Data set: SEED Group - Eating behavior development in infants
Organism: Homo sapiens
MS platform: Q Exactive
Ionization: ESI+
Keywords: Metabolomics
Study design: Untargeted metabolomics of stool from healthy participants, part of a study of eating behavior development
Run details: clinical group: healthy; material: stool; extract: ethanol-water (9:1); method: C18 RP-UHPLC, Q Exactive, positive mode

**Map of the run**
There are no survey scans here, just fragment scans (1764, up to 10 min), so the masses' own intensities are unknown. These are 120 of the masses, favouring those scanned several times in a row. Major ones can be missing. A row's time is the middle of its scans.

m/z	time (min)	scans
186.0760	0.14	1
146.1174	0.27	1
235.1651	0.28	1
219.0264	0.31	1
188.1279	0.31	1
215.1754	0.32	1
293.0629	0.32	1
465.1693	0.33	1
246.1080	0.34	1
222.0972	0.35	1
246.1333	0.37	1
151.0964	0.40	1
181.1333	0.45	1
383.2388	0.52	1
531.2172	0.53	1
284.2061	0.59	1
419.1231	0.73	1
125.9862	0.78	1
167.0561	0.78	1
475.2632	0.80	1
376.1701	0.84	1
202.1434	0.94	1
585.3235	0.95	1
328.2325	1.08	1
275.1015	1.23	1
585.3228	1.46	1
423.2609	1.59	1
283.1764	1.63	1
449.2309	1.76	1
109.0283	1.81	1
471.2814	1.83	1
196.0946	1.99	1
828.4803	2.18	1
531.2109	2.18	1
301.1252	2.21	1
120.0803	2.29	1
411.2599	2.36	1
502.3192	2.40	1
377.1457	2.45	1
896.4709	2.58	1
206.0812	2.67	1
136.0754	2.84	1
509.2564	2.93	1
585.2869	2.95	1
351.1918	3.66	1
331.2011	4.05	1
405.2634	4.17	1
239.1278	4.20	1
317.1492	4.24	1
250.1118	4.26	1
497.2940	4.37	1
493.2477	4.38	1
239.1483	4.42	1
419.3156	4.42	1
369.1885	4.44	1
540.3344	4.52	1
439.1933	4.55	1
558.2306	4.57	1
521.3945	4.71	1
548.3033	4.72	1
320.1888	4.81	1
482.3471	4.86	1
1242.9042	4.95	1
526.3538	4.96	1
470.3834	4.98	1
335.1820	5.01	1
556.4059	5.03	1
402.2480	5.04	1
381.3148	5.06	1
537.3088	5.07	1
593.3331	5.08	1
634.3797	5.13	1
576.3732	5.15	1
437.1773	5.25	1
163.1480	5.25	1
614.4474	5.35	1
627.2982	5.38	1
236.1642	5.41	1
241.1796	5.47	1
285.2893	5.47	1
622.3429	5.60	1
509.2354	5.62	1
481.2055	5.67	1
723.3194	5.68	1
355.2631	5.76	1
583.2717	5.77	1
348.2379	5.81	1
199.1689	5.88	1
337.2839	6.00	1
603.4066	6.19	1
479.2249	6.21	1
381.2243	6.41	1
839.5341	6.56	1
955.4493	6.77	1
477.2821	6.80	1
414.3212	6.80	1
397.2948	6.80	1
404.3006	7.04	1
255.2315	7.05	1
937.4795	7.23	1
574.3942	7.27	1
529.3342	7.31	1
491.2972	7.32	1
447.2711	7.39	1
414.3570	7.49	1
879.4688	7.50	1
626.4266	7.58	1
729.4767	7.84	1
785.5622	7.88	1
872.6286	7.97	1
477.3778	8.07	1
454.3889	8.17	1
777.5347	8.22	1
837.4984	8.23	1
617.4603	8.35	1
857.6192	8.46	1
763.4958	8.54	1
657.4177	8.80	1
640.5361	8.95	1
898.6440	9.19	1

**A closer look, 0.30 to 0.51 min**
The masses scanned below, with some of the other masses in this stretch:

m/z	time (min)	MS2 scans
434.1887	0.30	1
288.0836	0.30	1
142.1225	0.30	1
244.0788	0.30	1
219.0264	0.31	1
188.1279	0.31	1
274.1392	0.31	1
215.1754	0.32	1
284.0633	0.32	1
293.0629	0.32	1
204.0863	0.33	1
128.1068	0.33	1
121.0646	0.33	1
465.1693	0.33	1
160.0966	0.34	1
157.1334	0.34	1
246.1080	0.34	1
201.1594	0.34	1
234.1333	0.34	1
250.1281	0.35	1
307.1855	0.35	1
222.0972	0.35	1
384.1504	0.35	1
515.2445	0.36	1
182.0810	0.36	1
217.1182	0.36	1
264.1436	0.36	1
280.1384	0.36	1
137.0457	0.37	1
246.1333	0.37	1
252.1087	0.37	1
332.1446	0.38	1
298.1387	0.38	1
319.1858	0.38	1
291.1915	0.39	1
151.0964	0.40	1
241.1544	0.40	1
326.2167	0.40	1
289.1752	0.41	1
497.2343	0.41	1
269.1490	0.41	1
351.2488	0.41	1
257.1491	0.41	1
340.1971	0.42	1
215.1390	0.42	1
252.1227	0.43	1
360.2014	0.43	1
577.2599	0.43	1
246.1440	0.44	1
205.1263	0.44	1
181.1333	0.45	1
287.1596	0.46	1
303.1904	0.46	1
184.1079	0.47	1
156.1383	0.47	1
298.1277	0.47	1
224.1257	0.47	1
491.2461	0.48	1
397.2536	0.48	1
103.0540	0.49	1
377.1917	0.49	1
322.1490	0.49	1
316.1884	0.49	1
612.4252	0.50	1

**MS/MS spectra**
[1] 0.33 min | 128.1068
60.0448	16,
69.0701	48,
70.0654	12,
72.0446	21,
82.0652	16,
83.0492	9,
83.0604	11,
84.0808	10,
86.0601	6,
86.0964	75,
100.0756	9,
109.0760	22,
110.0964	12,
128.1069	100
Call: Composition C7H14NO+; not identified further. May be an in-source fragment.
Peaks: m/z 60.0448 C2H6NO+ (C5H8 lost) | m/z 69.0701 C5H9+ (C2H5NO lost) | m/z 70.0654 C4H8N+ (C3H6O lost) | m/z 72.0446 C3H6NO+ (C4H8 lost) | m/z 82.0652 C5H8N+ (C2H6O lost) | m/z 83.0492 C5H7O+ (C2H7N lost) | m/z 84.0808 C5H10N+ (C2H4O lost) | m/z 86.0601 C4H8NO+ (C3H6 lost) | m/z 86.0964 C5H12N+ (C2H2O lost) | m/z 100.0756 C5H10NO+ (C2H4 lost) | m/z 110.0964 C7H12N+ (H2O lost) | m/z 128.1069 C7H14NO+ (precursor)

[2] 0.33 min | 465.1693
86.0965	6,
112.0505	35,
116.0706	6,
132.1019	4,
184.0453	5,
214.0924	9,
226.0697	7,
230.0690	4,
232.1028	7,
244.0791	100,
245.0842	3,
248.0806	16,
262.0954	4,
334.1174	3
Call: Best ion formula, uncertain: C16H30N2NaO12+.
Peaks: m/z 86.0965 C5H12N+ | m/z 116.0706 C5H10NO2+ | m/z 184.0453 C4H10NO7+ | m/z 214.0924 C6H16NO7+ | m/z 244.0791 C8H15NNaO6+

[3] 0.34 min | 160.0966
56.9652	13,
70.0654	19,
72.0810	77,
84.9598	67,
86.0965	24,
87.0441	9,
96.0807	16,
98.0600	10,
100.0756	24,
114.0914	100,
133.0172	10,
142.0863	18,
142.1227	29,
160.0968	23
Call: Likely formula C7H13NO3 ([M+H]+, ion C7H14NO3+).
Peaks: m/z 70.0654 C4H8N+ (C3H6O3 lost) | m/z 72.0810 C4H10N+ (C3H4O3 lost) | m/z 86.0965 C5H12N+ (C2H2O3 lost) | m/z 87.0441 C4H7O2+ (C3H7NO lost) | m/z 96.0807 C6H10N+ (CH2O2 + H2O lost) | m/z 98.0600 C5H8NO+ (C2H6O2 lost) | m/z 100.0756 C5H10NO+ (C2H4O2 lost) | m/z 114.0914 C6H12NO+ (CH2O2 lost) | m/z 142.0863 C7H12NO2+ (H2O lost) | m/z 160.0968 C7H14NO3+ (precursor)

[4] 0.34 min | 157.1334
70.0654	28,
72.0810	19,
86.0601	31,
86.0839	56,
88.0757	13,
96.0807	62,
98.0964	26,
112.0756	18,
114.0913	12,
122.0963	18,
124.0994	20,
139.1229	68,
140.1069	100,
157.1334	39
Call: Likely formula C8H16N2O ([M+H]+, ion C8H17N2O+).
Peaks: m/z 70.0654 C4H8N+ (C4H9NO lost) | m/z 72.0810 C4H10N+ (C4H7NO lost) | m/z 86.0601 C4H8NO+ (C4H9N lost) | m/z 88.0757 C4H10NO+ (C4H7N lost) | m/z 96.0807 C6H10N+ (C2H7NO lost) | m/z 98.0964 C6H12N+ (C2H5NO lost) | m/z 112.0756 C6H10NO+ (C2H7N lost) | m/z 114.0913 C6H12NO+ (C2H5N lost) | m/z 122.0963 C8H12N+ (H2O + NH3 lost) | m/z 139.1229 C8H15N2+ (H2O lost) | m/z 140.1069 C8H14NO+ (NH3 lost) | m/z 157.1334 C8H17N2O+ (precursor)

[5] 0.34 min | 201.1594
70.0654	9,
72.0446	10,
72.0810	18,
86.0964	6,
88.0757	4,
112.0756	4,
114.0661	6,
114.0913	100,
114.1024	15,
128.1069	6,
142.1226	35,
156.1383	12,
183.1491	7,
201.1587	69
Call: Likely formula C10H20N2O2 ([M+H]+, ion C10H21N2O2+).
Peaks: m/z 70.0654 C4H8N+ | m/z 72.0446 C3H6NO+ | m/z 72.0810 C4H10N+ | m/z 86.0964 C5H12N+ | m/z 114.0913 C6H12NO+ (C4H9NO lost) | m/z 128.1069 C7H14NO+ (C3H7NO lost) | m/z 142.1226 C8H16NO+ (C2H5NO lost) | m/z 156.1383 C9H18NO+ (CH3NO lost) | m/z 183.1491 C10H19N2O+ (H2O lost) | m/z 201.1587 C10H21N2O2+ (precursor)

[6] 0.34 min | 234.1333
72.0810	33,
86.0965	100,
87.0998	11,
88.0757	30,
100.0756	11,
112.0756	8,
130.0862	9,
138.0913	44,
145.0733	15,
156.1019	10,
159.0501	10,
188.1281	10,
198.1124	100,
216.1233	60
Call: Likely formula C10H19NO5 ([M+H]+, ion C10H20NO5+).
Peaks: m/z 72.0810 C4H10N+ | m/z 86.0965 C5H12N+ | m/z 88.0757 C4H10NO+ | m/z 100.0756 C5H10NO+ | m/z 112.0756 C6H10NO+ | m/z 130.0862 C6H12NO2+ | m/z 138.0913 C8H12NO+ | m/z 156.1019 C8H14NO2+ (C2H6O3 lost) | m/z 188.1281 C9H18NO3+ (CH2O2 lost) | m/z 198.1124 C10H16NO3+ (2 H2O lost) | m/z 216.1233 C10H18NO4+ (H2O lost)

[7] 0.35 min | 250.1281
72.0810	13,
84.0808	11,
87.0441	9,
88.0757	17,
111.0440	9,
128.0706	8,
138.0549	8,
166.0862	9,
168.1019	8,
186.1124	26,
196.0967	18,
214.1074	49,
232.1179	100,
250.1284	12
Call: Composition C10H20NO6+; not identified further.
Peaks: m/z 72.0810 C4H10N+ | m/z 84.0808 C5H10N+ | m/z 87.0441 C4H7O2+ | m/z 88.0757 C4H10NO+ | m/z 111.0440 C6H7O2+ | m/z 128.0706 C6H10NO2+ | m/z 138.0549 C7H8NO2+ | m/z 166.0862 C9H12NO2+ | m/z 168.1019 C9H14NO2+ | m/z 186.1124 C9H16NO3+ (CH2O2 + H2O lost) | m/z 196.0967 C10H14NO3+ (3 H2O lost) | m/z 214.1074 C10H16NO4+ (2 H2O lost) | m/z 232.1179 C10H18NO5+ (H2O lost) | m/z 250.1284 C10H20NO6+ (precursor)

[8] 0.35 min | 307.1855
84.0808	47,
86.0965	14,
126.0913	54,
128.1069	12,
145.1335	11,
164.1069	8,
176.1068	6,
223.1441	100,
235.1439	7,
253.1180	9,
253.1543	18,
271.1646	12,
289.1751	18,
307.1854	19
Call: Likely formula C13H26N2O6 ([M+H]+, ion C13H27N2O6+). Class: Organooxygen compounds.
Peaks: m/z 84.0808 C5H10N+ | m/z 86.0965 C5H12N+ | m/z 126.0913 C7H12NO+ | m/z 128.1069 C7H14NO+ | m/z 145.1335 C7H17N2O+ | m/z 164.1069 C10H14NO+ | m/z 176.1068 C11H14NO+ | m/z 223.1441 C12H19N2O2+ | m/z 235.1439 C13H19N2O2+ | m/z 253.1543 C13H21N2O3+ (3 H2O lost) | m/z 271.1646 C13H23N2O4+ (2 H2O lost) | m/z 289.1751 C13H25N2O5+ (H2O lost) | m/z 307.1854 C13H27N2O6+ (precursor)
Candidates for C13H26N2O6 [M+H]+, with the chance of each: CC(=O)NCCCCCNCC(=O)C(O)C(O)C(O)CO (in silico): 18% | CC(=O)NCCCCCNCC1(O)OC(CO)C(O)C1O (in silico): 3% | other: 79%

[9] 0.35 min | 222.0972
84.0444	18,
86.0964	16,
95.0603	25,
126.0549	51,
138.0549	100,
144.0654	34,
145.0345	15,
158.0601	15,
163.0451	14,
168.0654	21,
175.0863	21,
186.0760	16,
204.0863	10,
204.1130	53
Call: Tentatively N-acetylglucosamine, CC(=O)NC1C(O)OC(CO)C(O)C1O or a related isomer (C8H15NO6, [M+H]+). Class: Organooxygen compounds.
Peaks: m/z 84.0444 C4H6NO+ | m/z 86.0964 C5H12N+ | m/z 126.0549 C6H8NO2+ | m/z 138.0549 C7H8NO2+ | m/z 144.0654 C6H10NO3+ (C2H6O3 lost) | m/z 168.0654 C8H10NO3+ (3 H2O lost) | m/z 186.0760 C8H12NO4+ (2 H2O lost) | m/z 204.0863 C8H14NO5+ (H2O lost)
Candidates for C8H15NO6 [M+H]+, with the chance of each: N-acetylglucosamine, CC(=O)NC1C(O)OC(CO)C(O)C1O: 35% | N-Acetyl-D-Mannosamine, CC(=O)NC(C=O)C(O)C(O)C(O)CO: 11% | CC(=O)NC1C(O)C(O)OC(CO)C1O: 5% | other: 49%

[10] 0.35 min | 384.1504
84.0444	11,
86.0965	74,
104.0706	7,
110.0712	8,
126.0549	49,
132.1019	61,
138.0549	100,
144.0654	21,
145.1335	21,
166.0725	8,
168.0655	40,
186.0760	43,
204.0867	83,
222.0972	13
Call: Gal.beta.1-4GlcNAc, CC(=O)NC1C(O)OC(CO)C(OC2OC(CO)C(O)C(O)C2O)C1O or a close isomer (C14H25NO11, [M+H]+). Class: Organooxygen compounds.
Peaks: m/z 84.0444 C4H6NO+ | m/z 86.0965 C5H12N+ | m/z 104.0706 C4H10NO2+ | m/z 126.0549 C6H8NO2+ | m/z 132.1019 C6H14NO2+ | m/z 138.0549 C7H8NO2+ | m/z 144.0654 C6H10NO3+ | m/z 168.0655 C8H10NO3+ | m/z 186.0760 C8H12NO4+ | m/z 204.0867 C8H14NO5+ | m/z 222.0972 C8H16NO6+
Candidates for C14H25NO11 [M+H]+, with the chance of each: Gal.beta.1-4GlcNAc, CC(=O)NC1C(O)OC(CO)C(OC2OC(CO)C(O)C(O)C2O)C1O: 26% | Glycan Lacto-N-biose, CC(=O)NC1C(O)OC(CO)C(O)C1OC1OC(CO)C(O)C(O)C1O: 14% | beta-Galp-(1->6)-GlcNAcp, CC(=O)NC1C(O)OC(COC2OC(CO)C(O)C(O)C2O)C(O)C1O: 7% | beta-GalpNAc-(1->2)-Galp, CC(=O)NC1C(OC2C(O)OC(CO)C(O)C2O)OC(CO)C(O)C1O: 3% | other: 50%

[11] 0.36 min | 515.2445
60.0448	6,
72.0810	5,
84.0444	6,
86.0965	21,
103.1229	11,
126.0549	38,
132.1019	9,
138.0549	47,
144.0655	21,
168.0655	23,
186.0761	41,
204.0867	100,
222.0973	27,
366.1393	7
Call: Likely formula C20H35NO13 ([M+NH4]+, ion C20H39N2O13+). Class: Organooxygen compounds.
Peaks: m/z 60.0448 C2H6NO+ | m/z 72.0810 C4H10N+ | m/z 84.0444 C4H6NO+ | m/z 86.0965 C5H12N+ | m/z 103.1229 C5H15N2+ | m/z 126.0549 C6H8NO2+ | m/z 132.1019 C6H14NO2+ | m/z 138.0549 C7H8NO2+ | m/z 144.0655 C6H10NO3+ | m/z 168.0655 C8H10NO3+ | m/z 186.0761 C8H12NO4+ | m/z 204.0867 C8H14NO5+ | m/z 222.0973 C8H16NO6+ | m/z 366.1393 C14H24NO10+
Candidates, with the chance of each: CC(=O)NC1C(OC2C(O)C(CO)OC(OCCCCCC(=O)O)C2O)OC(CO)C(O)C1O as [M+NH4]+: 14% | CC(=O)NC1C(OCCOCCOCCN)OC(CO)C(OC2OC(CO)C(O)C(O)C2O)C1O as [M+H]+: 9% | CC(=O)NC1C(O)OC(CO)C(OC2OC(COCCOCCOCCN)C(O)C(O)C2O)C1O as [M+H]+: 5% | other: 72%

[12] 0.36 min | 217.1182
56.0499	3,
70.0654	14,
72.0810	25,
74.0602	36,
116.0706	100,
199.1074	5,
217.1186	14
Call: Neutral formula C9H16N2O4 ([M+H]+); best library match H-thr-pro-oh, SMILES CC(O)C(N)C(=O)N1CCCC1C(=O)O. Compound class: Carboxylic acids and derivatives.
Peaks: m/z 56.0499 C3H6N+ | m/z 70.0654 C4H8N+ pyrrolinium (proline/pyrrolidine immonium) | m/z 72.0810 C4H10N+ | m/z 74.0602 C3H8NO+ | m/z 116.0706 C5H10NO2+ (piece *N1CCCC1C(=O)O) | m/z 199.1074 C9H15N2O3+ (H2O lost) | m/z 217.1186 C9H17N2O4+ (precursor)

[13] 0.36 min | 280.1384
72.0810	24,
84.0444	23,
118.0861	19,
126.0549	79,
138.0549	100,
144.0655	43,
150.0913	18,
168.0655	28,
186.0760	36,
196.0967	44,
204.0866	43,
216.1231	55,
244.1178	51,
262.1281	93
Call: Likely formula C11H21NO7 ([M+H]+, ion C11H22NO7+). This scan alone may not settle the call.
Peaks: m/z 72.0810 C4H10N+ | m/z 84.0444 C4H6NO+ | m/z 118.0861 C5H12NO2+ | m/z 126.0549 C6H8NO2+ | m/z 138.0549 C7H8NO2+ | m/z 144.0655 C6H10NO3+ | m/z 150.0913 C9H12NO+ | m/z 168.0655 C8H10NO3+ | m/z 186.0760 C8H12NO4+ | m/z 196.0967 C10H14NO3+ | m/z 204.0866 C8H14NO5+ (C3H8O2 lost) | m/z 216.1231 C10H18NO4+ (CH2O2 + H2O lost) | m/z 244.1178 C11H18NO5+ (2 H2O lost) | m/z 262.1281 C11H20NO6+ (H2O lost)
Candidates for C11H21NO7 [M+H]+, with the chance of each: CC(C)C(NCC(=O)C(O)C(O)C(O)CO)C(=O)O: 6% | CC(C)C(NC(C=O)C(O)C(O)C(O)CO)C(=O)O: 4% | N-(1-deoxy-fructopyranos-1-yl)-valine betaine, CC(C)C(NCC1(O)OCC(O)C(O)C1O)C(=O)O: 4% | N-(1-Deoxy-1-fructosyl)valine, CC(C)C(NCC1(O)OC(CO)C(O)C1O)C(=O)O: 3% | other: 83%

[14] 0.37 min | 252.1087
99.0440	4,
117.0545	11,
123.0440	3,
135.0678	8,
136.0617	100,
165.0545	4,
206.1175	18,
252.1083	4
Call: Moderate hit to Deoxyadenosine, Nc1ncnc2c1ncn2C1CC(O)C(CO)O1; C10H13N5O3 as [M+H]+. The formula is firmer than the structure. (Nucleosides, nucleotides, and analogues > Purine nucleosides).
Peaks: m/z 99.0440 C5H7O2+ | m/z 117.0545 C5H9O3+ | m/z 136.0617 C5H6N5+ | m/z 252.1083 C10H14N5O3+ (precursor)

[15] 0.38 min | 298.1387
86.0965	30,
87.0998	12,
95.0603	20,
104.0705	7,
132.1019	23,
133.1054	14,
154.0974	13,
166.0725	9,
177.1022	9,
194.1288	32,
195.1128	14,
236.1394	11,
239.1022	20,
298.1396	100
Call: Losses from the precursor: C8H13NO5 to 95.0603. Ranked ion formulas (unconfirmed): C13H20N3O5+ 0.79. If right, neutral C13H19N3O5, [M+H]+. Under C13H20N3O5+: assigned ions: 239.1022 C11H15N2O4+, 236.1394 C12H18N3O2+, 195.1128 C10H15N2O2+, 194.1288 C10H16N3O+, 177.1022 C10H13N2O+, 154.0974 C7H12N3O+, 132.1019 C6H14NO2+, 104.0705 C4H10NO2+, 95.0603 C5H7N2+, 86.0965 C5H12N+. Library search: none.

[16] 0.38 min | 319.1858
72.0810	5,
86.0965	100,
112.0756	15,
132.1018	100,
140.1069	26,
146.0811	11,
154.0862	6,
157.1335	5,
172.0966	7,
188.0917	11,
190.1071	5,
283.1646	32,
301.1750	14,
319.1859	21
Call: Likely formula C14H26N2O6 ([M+H]+, ion C14H27N2O6+).
Peaks: m/z 72.0810 C4H10N+ | m/z 86.0965 C5H12N+ | m/z 112.0756 C6H10NO+ | m/z 132.1018 C6H14NO2+ | m/z 140.1069 C8H14NO+ | m/z 146.0811 C6H12NO3+ | m/z 154.0862 C8H12NO2+ | m/z 157.1335 C8H17N2O+ | m/z 172.0966 C8H14NO3+ | m/z 188.0917 C8H14NO4+ | m/z 190.1071 C8H16NO4+ | m/z 283.1646 C14H23N2O4+ (2 H2O lost) | m/z 301.1750 C14H25N2O5+ (H2O lost) | m/z 319.1859 C14H27N2O6+ (precursor)

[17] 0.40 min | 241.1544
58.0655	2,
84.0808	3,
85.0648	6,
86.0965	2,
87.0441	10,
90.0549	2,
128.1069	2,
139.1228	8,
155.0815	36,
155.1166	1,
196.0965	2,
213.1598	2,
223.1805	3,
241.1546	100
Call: Composition C12H21N2O3+; not identified further.
Peaks: m/z 58.0655 C3H8N+ | m/z 84.0808 C5H10N+ | m/z 85.0648 C5H9O+ | m/z 86.0965 C5H12N+ | m/z 87.0441 C4H7O2+ | m/z 90.0549 C3H8NO2+ | m/z 128.1069 C7H14NO+ | m/z 139.1228 C8H15N2+ | m/z 155.0815 C7H11N2O2+ (C5H10O lost) | m/z 196.0965 C10H14NO3+ (C2H7N lost) | m/z 213.1598 C11H21N2O2+ (CO lost) | m/z 241.1546 C12H21N2O3+ (precursor)

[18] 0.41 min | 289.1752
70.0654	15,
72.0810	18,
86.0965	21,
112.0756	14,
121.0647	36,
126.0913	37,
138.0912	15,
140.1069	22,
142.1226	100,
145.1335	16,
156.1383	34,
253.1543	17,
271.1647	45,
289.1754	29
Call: Appears at about the same time as scan 8, and the two masses fit one molecule, C13H26N2O6, as [M+H]+ there and [M+H-H2O]+ here. The ion is then C13H25N2O5+.
Peaks: m/z 70.0654 C4H8N+ | m/z 72.0810 C4H10N+ | m/z 86.0965 C5H12N+ | m/z 112.0756 C6H10NO+ | m/z 121.0647 C8H9O+ | m/z 126.0913 C7H12NO+ | m/z 138.0912 C8H12NO+ | m/z 140.1069 C8H14NO+ | m/z 142.1226 C8H16NO+ | m/z 145.1335 C7H17N2O+ | m/z 156.1383 C9H18NO+ | m/z 253.1543 C13H21N2O3+ (2 H2O lost) | m/z 271.1647 C13H23N2O4+ (H2O lost) | m/z 289.1754 C13H25N2O5+ (precursor)

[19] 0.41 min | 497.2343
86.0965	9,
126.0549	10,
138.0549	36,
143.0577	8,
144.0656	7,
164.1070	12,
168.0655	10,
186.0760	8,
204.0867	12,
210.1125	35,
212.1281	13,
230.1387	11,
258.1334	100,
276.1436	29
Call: Likely formula C20H36N2O12 ([M+H]+, ion C20H37N2O12+). Class: Organooxygen compounds.
Peaks: m/z 86.0965 C5H12N+ | m/z 126.0549 C6H8NO2+ | m/z 138.0549 C7H8NO2+ | m/z 144.0656 C6H10NO3+ | m/z 164.1070 C10H14NO+ | m/z 168.0655 C8H10NO3+ | m/z 186.0760 C8H12NO4+ | m/z 204.0867 C8H14NO5+ | m/z 210.1125 C11H16NO3+ | m/z 212.1281 C11H18NO3+ | m/z 230.1387 C11H20NO4+ | m/z 258.1334 C12H20NO5+ | m/z 276.1436 C12H22NO6+

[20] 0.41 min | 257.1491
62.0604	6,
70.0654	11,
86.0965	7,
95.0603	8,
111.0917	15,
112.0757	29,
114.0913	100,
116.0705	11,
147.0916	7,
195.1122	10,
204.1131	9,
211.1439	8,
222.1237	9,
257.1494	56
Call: Likely formula C12H20N2O4 ([M+H]+, ion C12H21N2O4+).
Peaks: m/z 62.0604 C2H8NO+ | m/z 70.0654 C4H8N+ | m/z 86.0965 C5H12N+ | m/z 95.0603 C5H7N2+ | m/z 111.0917 C6H11N2+ | m/z 112.0757 C6H10NO+ | m/z 114.0913 C6H12NO+ | m/z 116.0705 C5H10NO2+ | m/z 147.0916 C9H11N2+ | m/z 195.1122 C10H15N2O2+ (C2H6O2 lost) | m/z 211.1439 C11H19N2O2+ (CH2O2 lost) | m/z 257.1494 C12H21N2O4+ (precursor)

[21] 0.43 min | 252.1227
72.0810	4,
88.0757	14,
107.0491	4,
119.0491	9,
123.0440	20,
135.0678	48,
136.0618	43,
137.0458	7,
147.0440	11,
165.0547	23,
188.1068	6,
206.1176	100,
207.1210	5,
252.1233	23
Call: Likely formula C13H17NO4 ([M+H]+, ion C13H18NO4+). Class: Carboxylic acids and derivatives.
Peaks: m/z 72.0810 C4H10N+ | m/z 88.0757 C4H10NO+ | m/z 107.0491 C7H7O+ | m/z 119.0491 C8H7O+ | m/z 123.0440 C7H7O2+ | m/z 135.0678 C8H9NO+• | m/z 147.0440 C9H7O2+ | m/z 165.0547 C9H9O3+ (C4H9NO lost) | m/z 188.1068 C12H14NO+ (CH2O2 + H2O lost) | m/z 206.1176 C12H16NO2+ (CH2O2 lost) | m/z 252.1233 C13H18NO4+ (precursor)
Candidates for C13H17NO4 [M+H]+, with the chance of each: CC(=O)C(C)NC(Cc1ccc(O)cc1)C(=O)O (in silico): 17% | CC(C)(C=O)NC(Cc1ccc(O)cc1)C(=O)O (in silico): 3% | other: 80%

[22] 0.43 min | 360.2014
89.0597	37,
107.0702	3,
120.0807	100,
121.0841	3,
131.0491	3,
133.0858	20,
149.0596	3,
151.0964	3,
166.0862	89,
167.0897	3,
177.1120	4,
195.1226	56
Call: Precursor ion composition C17H30NO7+; no structure assigned.
Peaks: m/z 89.0597 C4H9O2+ | m/z 166.0862 C9H12NO2+ | m/z 177.1120 C8H17O4+ | m/z 195.1226 C8H19O5+

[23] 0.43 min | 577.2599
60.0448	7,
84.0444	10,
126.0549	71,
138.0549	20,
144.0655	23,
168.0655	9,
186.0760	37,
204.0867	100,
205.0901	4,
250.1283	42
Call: Ranked ion formulas (unconfirmed): C25H41N2O13+ 0.51. Under C25H41N2O13+: peaks explained: 250.1283 C10H20NO6+, 204.0867 C8H14NO5+, 186.0760 C8H12NO4+, 168.0655 C8H10NO3+, 144.0655 C6H10NO3+, 138.0549 C7H8NO2+, 126.0549 C6H8NO2+, 84.0444 C4H6NO+, 60.0448 C2H6NO+. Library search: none.

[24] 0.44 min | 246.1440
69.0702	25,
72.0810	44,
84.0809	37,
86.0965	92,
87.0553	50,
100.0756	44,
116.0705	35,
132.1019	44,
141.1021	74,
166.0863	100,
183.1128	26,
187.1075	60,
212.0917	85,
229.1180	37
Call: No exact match. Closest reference: aspartylleucine, CC(C)CC(NC(=O)C(N)CC(=O)O)C(=O)O ([M+H]+ 247.1288), shifted by -0.9840 (+HN -O). That gives C10H19N3O4 ([M+H]+). The link is tentative.
Peaks: m/z 69.0702 C5H9+ | m/z 72.0810 C4H10N+ | m/z 84.0809 C5H10N+ | m/z 86.0965 C5H12N+ | m/z 87.0553 C3H7N2O+ | m/z 116.0705 C5H10NO2+ | m/z 132.1019 C6H14NO2+ | m/z 141.1021 C7H13N2O+ | m/z 166.0863 C9H12NO2+ | m/z 183.1128 C9H15N2O2+ (CH5NO2 lost) | m/z 187.1075 C8H15N2O3+ (C2H5NO lost) | m/z 229.1180 C10H17N2O4+ (NH3 lost)

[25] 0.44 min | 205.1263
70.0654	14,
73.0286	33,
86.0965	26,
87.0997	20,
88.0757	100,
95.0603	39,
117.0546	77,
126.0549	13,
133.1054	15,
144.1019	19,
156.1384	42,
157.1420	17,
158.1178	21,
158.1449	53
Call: Composition C9H18NO4+; not identified further. What was isolated is the M+1 isotope of that ion.

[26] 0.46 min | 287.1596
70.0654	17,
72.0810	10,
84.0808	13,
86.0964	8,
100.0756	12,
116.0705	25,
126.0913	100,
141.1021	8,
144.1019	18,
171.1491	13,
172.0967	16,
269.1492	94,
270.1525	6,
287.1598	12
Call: Likely formula C13H22N2O5 ([M+H]+, ion C13H23N2O5+). Class: Carboxylic acids and derivatives.
Peaks: m/z 70.0654 C4H8N+ | m/z 72.0810 C4H10N+ | m/z 84.0808 C5H10N+ | m/z 86.0964 C5H12N+ | m/z 100.0756 C5H10NO+ | m/z 116.0705 C5H10NO2+ | m/z 126.0913 C7H12NO+ | m/z 141.1021 C7H13N2O+ | m/z 144.1019 C7H14NO2+ | m/z 171.1491 C9H19N2O+ | m/z 172.0967 C8H14NO3+ | m/z 269.1492 C13H21N2O4+ (H2O lost) | m/z 287.1598 C13H23N2O5+ (precursor)

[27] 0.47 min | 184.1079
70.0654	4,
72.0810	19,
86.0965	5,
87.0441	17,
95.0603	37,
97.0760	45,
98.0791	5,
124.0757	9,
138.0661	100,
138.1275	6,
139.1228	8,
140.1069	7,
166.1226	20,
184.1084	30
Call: Likely formula C8H13N3O2 ([M+H]+, ion C8H14N3O2+).
Peaks: m/z 70.0654 C4H8N+ | m/z 72.0810 C4H10N+ | m/z 86.0965 C5H12N+ (C3H2N2O2 lost) | m/z 87.0441 C4H7O2+ (C4H7N3 lost) | m/z 95.0603 C5H7N2+ (C3H7NO2 lost) | m/z 97.0760 C5H9N2+ (C3H5NO2 lost) | m/z 124.0757 C7H10NO+ (CH4N2O lost) | m/z 138.0661 C6H8N3O+ (C2H6O lost) | m/z 184.1084 C8H14N3O2+ (precursor)

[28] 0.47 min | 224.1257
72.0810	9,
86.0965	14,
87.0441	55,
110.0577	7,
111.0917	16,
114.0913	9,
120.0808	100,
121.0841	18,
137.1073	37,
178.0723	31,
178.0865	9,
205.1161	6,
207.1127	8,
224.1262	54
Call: Composition C10H19NNaO3+; not identified further. This ion alone may not settle the call.
Peaks: m/z 72.0810 C4H10N+ | m/z 86.0965 C5H12N+ | m/z 87.0441 C4H7O2+ | m/z 110.0577 C4H9NNaO+ | m/z 114.0913 C6H12NO+ | m/z 120.0808 C8H10N+ | m/z 224.1262 C10H19NNaO3+ (precursor)

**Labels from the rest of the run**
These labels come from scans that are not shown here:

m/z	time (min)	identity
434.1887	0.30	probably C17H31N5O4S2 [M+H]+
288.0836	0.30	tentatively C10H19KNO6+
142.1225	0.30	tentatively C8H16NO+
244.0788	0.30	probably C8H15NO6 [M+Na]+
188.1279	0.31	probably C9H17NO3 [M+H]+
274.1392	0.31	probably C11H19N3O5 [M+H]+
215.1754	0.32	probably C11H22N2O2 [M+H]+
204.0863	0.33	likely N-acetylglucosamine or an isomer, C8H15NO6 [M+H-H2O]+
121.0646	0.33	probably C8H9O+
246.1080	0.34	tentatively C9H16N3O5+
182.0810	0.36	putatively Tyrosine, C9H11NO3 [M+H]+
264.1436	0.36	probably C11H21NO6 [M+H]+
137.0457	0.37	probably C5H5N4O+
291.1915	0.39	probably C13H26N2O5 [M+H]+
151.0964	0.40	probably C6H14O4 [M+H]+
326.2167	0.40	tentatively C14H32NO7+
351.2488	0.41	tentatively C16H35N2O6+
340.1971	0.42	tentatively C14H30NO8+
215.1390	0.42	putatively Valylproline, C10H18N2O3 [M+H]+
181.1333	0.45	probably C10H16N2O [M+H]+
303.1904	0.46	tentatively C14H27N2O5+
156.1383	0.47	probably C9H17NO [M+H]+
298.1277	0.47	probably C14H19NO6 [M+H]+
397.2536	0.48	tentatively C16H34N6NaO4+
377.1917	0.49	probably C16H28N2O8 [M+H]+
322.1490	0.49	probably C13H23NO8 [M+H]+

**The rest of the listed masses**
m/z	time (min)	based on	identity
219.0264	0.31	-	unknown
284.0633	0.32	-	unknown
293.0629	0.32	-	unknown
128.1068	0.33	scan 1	C7H14NO+
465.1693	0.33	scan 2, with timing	probably [2M+Na]+ of the molecule that gives 204.0863 (likely N-acetylglucosamine or an isomer)
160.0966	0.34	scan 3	probably C7H13NO3 [M+H]+
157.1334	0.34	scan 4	probably C8H16N2O [M+H]+
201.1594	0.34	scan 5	probably C10H20N2O2 [M+H]+
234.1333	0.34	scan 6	probably C10H19NO5 [M+H]+
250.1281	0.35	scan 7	C10H20NO6+
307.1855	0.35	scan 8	probably C13H26N2O6 [M+H]+
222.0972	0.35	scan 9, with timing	probably [M+H]+ of the molecule that gives 204.0863 (likely N-acetylglucosamine or an isomer)
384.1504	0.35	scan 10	Gal.beta.1-4GlcNAc or an isomer, C14H25NO11 [M+H]+
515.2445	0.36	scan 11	probably C20H35NO13 [M+NH4]+
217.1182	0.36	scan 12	putatively H-thr-pro-oh, C9H16N2O4 [M+H]+
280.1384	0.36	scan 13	probably C11H21NO7 [M+H]+
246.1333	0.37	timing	probably [M+H-H2O]+ of the molecule that gives 264.1436 (C11H21NO6)
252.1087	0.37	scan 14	tentatively Deoxyadenosine or an isomer, C10H13N5O3 [M+H]+
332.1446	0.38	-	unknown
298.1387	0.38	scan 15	unknown
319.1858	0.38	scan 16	probably C14H26N2O6 [M+H]+
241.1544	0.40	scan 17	C12H21N2O3+
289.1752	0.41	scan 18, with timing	probably [M+H-H2O]+ of the molecule that gives 307.1855 (C13H26N2O6)
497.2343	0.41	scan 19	probably C20H36N2O12 [M+H]+
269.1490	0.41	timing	probably [M+NH4]+ of the molecule that gives 252.1227 (C13H17NO4)
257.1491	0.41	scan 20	probably C12H20N2O4 [M+H]+
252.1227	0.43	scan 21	probably C13H17NO4 [M+H]+
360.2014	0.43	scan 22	C17H30NO7+
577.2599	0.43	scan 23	unknown
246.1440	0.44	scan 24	probably C10H19N3O4 [M+H]+
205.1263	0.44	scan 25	perhaps an isotope peak of C9H18NO4+
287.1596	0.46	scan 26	probably C13H22N2O5 [M+H]+
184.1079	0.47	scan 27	probably C8H13N3O2 [M+H]+
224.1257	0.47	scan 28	probably C10H19NNaO3+
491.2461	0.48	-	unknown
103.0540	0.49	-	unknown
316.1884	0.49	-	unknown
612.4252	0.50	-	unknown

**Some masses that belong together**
- At 0.33 min, 3 masses probably come from one molecule, likely N-acetylglucosamine or an isomer (C8H15NO6): 204.0863 [M+H-H2O]+, 222.0972 [M+H]+ and 465.1693 [2M+Na]+.
- At 0.35 min, 2 masses probably come from one molecule, C13H26N2O6: 307.1855 [M+H]+ and 289.1752 [M+H-H2O]+.
- At 0.36 min, 2 masses probably come from one molecule, C11H21NO6: 264.1436 [M+H]+ and 246.1333 [M+H-H2O]+.
- At 0.43 min, 2 masses probably come from one molecule, C13H17NO4: 252.1227 [M+H]+ and 269.1490 [M+NH4]+.